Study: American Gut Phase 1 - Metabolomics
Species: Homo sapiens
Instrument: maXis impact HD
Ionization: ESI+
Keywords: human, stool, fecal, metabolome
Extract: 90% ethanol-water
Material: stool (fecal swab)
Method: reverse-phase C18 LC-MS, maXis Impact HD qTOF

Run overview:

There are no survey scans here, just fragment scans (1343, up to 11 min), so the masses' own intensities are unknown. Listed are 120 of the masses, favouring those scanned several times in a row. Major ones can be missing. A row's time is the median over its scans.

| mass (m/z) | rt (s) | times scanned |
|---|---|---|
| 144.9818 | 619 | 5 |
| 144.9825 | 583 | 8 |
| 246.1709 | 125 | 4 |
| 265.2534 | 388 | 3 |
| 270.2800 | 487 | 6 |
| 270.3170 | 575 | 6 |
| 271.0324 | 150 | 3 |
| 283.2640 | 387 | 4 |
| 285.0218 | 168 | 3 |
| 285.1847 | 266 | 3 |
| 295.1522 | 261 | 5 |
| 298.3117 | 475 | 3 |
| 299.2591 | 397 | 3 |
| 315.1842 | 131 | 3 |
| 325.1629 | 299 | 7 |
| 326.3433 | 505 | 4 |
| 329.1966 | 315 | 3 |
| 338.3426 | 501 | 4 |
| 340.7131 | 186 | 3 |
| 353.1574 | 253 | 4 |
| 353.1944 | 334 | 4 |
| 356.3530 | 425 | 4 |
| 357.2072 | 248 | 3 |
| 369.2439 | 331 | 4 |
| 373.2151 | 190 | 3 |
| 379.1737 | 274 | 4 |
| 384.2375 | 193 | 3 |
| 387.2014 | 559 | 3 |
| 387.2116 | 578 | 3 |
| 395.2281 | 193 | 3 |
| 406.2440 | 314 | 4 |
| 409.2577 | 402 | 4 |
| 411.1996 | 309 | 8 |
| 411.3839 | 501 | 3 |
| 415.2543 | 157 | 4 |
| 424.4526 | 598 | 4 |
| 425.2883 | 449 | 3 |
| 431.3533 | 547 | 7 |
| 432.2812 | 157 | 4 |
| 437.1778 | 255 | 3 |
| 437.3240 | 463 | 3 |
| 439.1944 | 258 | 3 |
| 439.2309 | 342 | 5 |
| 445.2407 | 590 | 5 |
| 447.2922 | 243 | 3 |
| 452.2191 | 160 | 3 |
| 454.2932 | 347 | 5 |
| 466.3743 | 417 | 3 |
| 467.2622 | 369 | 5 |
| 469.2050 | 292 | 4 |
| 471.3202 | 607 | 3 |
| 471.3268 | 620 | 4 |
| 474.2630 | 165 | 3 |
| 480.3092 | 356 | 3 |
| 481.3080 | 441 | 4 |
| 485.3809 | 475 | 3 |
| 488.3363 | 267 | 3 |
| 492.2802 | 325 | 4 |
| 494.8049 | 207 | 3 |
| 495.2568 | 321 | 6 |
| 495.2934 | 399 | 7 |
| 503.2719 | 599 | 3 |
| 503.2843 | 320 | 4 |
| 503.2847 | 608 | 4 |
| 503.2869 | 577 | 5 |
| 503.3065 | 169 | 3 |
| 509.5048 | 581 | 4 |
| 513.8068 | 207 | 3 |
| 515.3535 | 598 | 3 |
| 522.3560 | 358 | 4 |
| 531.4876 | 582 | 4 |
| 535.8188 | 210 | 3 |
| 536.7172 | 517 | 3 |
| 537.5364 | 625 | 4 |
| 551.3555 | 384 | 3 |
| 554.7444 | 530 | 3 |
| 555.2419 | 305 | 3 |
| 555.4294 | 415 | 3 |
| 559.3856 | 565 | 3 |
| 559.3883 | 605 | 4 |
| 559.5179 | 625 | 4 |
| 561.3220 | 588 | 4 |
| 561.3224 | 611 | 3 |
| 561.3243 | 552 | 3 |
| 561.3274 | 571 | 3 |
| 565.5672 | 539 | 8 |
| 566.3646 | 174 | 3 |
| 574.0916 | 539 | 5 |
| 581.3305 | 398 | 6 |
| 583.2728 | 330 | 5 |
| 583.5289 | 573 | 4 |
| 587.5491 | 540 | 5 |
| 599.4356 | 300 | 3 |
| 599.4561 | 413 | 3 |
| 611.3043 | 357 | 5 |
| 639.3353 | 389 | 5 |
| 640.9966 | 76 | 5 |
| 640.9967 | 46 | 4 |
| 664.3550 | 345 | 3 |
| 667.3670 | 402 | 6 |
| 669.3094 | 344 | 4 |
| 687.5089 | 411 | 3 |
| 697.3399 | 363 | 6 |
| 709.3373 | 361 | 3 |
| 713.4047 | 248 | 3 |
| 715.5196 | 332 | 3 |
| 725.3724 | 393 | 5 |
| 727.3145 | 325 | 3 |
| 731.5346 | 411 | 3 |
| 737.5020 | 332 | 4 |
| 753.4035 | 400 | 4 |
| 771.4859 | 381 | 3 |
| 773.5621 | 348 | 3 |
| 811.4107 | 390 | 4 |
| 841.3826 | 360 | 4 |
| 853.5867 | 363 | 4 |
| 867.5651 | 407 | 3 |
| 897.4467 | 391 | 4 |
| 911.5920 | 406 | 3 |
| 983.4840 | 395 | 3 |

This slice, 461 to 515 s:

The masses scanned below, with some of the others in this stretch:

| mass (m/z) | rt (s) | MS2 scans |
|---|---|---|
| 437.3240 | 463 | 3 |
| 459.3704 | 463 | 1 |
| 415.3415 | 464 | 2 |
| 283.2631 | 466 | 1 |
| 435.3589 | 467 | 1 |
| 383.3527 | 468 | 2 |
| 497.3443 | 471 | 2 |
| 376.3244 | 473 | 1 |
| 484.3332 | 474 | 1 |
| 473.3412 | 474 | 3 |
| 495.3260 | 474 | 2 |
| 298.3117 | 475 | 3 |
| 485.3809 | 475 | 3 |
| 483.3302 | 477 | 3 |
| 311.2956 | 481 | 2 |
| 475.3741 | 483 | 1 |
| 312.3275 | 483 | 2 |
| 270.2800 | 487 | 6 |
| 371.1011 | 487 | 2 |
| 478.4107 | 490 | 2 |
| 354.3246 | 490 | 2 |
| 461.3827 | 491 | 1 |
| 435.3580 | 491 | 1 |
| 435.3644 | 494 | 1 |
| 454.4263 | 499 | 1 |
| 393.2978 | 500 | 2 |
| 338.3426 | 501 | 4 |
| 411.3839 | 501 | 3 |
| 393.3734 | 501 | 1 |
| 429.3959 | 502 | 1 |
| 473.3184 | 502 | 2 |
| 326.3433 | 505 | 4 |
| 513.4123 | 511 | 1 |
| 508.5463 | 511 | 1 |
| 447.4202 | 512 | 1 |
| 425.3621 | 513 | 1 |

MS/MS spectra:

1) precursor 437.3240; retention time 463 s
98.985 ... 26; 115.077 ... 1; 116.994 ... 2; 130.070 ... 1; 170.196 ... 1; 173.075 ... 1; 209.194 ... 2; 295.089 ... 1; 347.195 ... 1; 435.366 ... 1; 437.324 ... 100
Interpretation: Best ion formula, uncertain: C24H46NaO5+. Another ion of the same compound would help confirm this. Estimated probability 0.68.

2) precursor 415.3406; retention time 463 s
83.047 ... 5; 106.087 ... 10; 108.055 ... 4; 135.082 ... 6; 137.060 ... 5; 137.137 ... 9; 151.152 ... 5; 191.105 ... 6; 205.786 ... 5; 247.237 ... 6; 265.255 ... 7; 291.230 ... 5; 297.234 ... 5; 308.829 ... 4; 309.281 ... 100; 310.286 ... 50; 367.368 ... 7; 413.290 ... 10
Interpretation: The ion is C24H47O5+. A better scan would help confirm this.

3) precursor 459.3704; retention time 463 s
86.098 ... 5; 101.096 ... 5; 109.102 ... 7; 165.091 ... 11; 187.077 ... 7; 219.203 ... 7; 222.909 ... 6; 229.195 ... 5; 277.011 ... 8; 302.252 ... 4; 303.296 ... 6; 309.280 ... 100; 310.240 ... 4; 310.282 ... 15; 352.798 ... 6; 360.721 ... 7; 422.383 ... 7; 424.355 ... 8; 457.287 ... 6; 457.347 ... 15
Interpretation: Best ion formula, uncertain: C26H51O6+. A better scan would help confirm this.

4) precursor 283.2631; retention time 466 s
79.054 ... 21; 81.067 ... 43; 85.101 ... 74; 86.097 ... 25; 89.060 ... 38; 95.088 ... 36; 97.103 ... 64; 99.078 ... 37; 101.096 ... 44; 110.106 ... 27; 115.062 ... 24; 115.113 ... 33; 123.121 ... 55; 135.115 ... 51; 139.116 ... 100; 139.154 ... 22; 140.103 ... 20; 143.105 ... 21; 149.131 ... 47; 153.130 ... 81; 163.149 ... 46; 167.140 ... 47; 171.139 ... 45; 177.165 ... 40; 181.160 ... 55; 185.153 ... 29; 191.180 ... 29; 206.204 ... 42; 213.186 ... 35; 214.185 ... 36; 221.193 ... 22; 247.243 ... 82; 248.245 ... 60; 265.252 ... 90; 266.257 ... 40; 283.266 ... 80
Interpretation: Neutral losses: H2O to 265.252. By mass alone: 101.096 C6H13O+, 89.060 C4H9O2+, 85.101 C6H13+, 79.054 C6H7+. Commonly read as 89.060 (polyethylene glycol unit), though other structures fit.

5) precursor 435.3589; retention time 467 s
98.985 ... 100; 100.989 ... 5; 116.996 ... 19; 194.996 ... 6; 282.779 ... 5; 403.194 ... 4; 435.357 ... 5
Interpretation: [M+H]+ of C24H51O4P; a weak lead is Tris(2-ethylhexyl)phosphate, CCCCC(CC)COP(=O)(OCC(CC)CCCC)OCC(CC)CCCC or something close to it. A better scan would help confirm this. Estimated probability 0.55.
Peak formulas, by exact mass:
- 98.985 H4O4P+
- 435.357 C24H52O4P+ precursor
Possible structures for C24H51O4P [M+H]+ (probability):
- Tris(2-ethylhexyl)phosphate, CCCCC(CC)COP(=O)(OCC(CC)CCCC)OCC(CC)CCCC 0.31
- didodecyl hydrogen phosphate, CCCCCCCCCCCCOP(=O)(O)OCCCCCCCCCCCC 0.07
- trioctyl phosphate, CCCCCCCCOP(=O)(OCCCCCCCC)OCCCCCCCC 0.05
- something else 0.57

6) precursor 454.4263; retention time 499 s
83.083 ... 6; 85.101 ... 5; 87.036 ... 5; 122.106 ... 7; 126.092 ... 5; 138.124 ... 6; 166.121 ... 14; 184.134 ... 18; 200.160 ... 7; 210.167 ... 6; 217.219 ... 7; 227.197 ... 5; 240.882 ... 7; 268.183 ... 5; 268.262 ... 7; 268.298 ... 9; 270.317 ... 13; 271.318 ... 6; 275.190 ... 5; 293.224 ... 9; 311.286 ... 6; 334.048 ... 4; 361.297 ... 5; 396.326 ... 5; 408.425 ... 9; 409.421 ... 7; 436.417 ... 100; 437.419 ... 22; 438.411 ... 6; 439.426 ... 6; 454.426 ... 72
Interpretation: Ion C28H56NO3+, likely [M+H]+ of C28H55NO3; structure open. A better scan would help confirm this. Estimated probability 0.87.
Peak formulas, by exact mass:
- 85.101 C6H13+
- 184.134 C10H18NO2+
- 268.262 C17H34NO+
- 268.298 C18H38N+
- 436.417 C28H54NO2+ (H2O lost)
- 454.426 C28H56NO3+ precursor

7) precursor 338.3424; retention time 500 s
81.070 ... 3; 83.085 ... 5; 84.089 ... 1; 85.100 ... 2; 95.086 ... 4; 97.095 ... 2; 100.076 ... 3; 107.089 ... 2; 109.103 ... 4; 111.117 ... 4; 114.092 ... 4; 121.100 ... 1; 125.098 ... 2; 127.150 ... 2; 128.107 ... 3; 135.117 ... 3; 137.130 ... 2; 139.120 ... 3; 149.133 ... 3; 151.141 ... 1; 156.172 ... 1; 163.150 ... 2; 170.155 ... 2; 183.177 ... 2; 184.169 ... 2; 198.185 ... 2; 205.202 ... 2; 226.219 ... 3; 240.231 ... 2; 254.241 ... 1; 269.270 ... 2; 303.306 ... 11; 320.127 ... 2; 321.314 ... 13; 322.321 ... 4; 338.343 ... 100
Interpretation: Ion C22H44NO+, likely [M+H]+ of C22H43NO; structure open.

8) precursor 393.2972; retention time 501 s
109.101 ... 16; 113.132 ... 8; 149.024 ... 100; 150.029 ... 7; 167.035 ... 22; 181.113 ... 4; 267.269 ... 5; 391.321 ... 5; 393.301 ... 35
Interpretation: Best ion formula, uncertain: C24H41O4+. A better scan would help confirm this. Estimated probability 0.67.
Peak formulas, by exact mass:
- 109.101 C8H13+
- 113.132 C8H17+
- 149.024 C8H5O3+
- 393.301 C24H41O4+ precursor
Possible structures for C24H40O4 [M+H]+ (probability):
- Muqubilin, CC(=CCCC1(C)CCC(C(C)C(=O)O)OO1)CCC1=C(C)CCCC1(C)C 0.23
- C=C1CCCC2C1(C)CCC(C)C2(C)CCC1(C)CCC(C(C)C(=O)O)OO1 0.10
- diacarperoxide D, CC1=C(CCC2(C)CCC(C(C)C(=O)O)OO2)C2(C)CCCC(C)(C)C2CC1 0.03
- something else 0.64

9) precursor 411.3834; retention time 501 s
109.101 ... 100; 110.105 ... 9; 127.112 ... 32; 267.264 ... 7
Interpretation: Best ion formula, uncertain: C26H51O3+. A better scan would help confirm this. Estimated probability 0.84.
Peak formulas, by exact mass:
- 109.101 C8H13+
- 127.112 C8H15O+

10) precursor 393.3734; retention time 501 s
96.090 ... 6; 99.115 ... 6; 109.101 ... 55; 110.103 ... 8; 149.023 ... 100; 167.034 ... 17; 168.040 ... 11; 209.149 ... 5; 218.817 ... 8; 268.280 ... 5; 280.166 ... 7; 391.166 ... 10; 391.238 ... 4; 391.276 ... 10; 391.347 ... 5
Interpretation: Best ion formula, uncertain: C26H49O2+. A better scan would help confirm this. Much of the strong signal is not assigned to this ion.

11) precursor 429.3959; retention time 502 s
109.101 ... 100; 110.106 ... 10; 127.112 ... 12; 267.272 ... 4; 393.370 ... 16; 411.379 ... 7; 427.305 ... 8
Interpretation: Best ion formula, uncertain: C26H53O4+. A better scan would help confirm this. Estimated probability 0.90.
Peak formulas, by exact mass:
- 109.101 C8H13+
- 127.112 C8H15O+
- 393.370 C26H49O2+ (2 H2O lost)

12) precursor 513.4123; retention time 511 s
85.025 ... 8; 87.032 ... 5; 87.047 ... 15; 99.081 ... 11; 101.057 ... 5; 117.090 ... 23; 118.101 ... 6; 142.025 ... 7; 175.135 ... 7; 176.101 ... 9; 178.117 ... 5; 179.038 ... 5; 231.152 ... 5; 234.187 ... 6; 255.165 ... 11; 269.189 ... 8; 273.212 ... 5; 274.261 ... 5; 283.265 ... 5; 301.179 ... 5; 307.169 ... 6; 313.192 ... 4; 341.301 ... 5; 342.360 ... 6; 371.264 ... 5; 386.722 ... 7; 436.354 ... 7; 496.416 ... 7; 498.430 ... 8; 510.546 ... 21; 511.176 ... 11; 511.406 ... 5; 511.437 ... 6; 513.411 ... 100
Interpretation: Best ion formula, uncertain: C28H58NaO6+. Another ion of the same compound would help confirm this.

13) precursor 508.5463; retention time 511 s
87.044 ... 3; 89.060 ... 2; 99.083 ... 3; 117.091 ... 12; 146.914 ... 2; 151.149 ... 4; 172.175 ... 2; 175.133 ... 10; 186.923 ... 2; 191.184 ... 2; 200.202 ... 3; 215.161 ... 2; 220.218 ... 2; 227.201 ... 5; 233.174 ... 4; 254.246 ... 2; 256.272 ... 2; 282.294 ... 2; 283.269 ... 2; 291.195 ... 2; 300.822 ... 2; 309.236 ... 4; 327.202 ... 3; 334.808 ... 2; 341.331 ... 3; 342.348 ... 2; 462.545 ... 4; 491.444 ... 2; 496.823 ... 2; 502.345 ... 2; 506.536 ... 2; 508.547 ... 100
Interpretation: Best ion formula, uncertain: C34H70NO+. A better scan would help confirm this.

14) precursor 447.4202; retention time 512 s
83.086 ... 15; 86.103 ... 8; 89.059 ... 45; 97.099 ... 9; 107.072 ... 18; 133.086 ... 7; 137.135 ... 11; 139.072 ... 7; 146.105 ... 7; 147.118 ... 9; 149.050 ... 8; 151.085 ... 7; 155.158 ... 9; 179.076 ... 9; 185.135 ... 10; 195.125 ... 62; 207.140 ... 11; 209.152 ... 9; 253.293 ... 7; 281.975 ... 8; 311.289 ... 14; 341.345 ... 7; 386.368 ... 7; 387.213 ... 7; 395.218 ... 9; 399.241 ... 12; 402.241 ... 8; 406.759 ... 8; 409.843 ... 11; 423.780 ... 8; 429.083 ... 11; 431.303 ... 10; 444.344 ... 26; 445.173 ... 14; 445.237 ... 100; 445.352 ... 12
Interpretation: By mass alone: 133.086 C6H13O3+, 89.059 C4H9O2+, 83.086 C6H11+. Commonly read as 89.059 (polyethylene glycol unit), though other structures fit.

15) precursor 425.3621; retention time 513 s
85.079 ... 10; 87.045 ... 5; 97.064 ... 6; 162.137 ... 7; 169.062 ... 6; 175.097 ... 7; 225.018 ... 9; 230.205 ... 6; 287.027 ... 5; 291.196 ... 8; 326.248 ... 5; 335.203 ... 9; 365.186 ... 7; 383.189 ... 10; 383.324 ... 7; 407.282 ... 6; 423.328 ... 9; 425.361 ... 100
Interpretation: Best ion formula, uncertain: C26H49O4+. A better scan would help confirm this.

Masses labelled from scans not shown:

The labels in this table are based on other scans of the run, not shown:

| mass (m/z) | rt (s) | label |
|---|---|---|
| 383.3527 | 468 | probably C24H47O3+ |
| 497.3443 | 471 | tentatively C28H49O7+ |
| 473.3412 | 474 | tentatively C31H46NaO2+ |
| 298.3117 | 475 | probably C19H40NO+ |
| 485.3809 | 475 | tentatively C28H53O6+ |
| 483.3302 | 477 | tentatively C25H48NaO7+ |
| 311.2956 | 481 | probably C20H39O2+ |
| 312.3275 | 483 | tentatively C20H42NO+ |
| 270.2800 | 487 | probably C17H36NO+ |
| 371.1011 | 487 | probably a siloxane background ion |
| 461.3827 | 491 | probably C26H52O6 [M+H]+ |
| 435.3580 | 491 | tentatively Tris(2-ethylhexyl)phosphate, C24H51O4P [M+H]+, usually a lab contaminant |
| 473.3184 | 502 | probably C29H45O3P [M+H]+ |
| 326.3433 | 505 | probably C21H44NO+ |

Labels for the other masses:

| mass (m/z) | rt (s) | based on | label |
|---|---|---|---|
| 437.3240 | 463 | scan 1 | tentatively C24H46NaO5+ |
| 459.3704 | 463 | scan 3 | tentatively C26H51O6+ |
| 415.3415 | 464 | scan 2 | probably C24H47O5+ |
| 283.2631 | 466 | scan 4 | not assigned |
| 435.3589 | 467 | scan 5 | tentatively Tris(2-ethylhexyl)phosphate or an isomer, C24H51O4P [M+H]+, usually a lab contaminant |
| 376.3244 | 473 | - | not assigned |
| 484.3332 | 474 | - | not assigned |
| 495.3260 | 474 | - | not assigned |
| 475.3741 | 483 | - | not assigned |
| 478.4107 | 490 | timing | probably [M+NH4]+ of the molecule that gives 461.3827 (C26H52O6) |
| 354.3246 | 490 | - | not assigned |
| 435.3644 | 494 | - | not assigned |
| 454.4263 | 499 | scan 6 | probably C28H55NO3 [M+H]+ |
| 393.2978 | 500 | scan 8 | tentatively C24H41O4+ |
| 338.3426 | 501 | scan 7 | probably C22H43NO [M+H]+ |
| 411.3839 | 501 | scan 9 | tentatively C26H51O3+ |
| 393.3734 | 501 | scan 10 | tentatively C26H49O2+ (the spectrum may be mixed) |
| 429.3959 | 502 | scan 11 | tentatively C26H53O4+ |
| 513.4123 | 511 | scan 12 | tentatively C28H58NaO6+ |
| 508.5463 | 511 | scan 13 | tentatively C34H70NO+ |
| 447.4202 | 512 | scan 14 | not assigned |
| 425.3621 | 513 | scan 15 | tentatively C26H49O4+ |

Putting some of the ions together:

- At 491 s, 2 masses probably come from one molecule, C26H52O6: 461.3827 [M+H]+ and 478.4107 [M+NH4]+.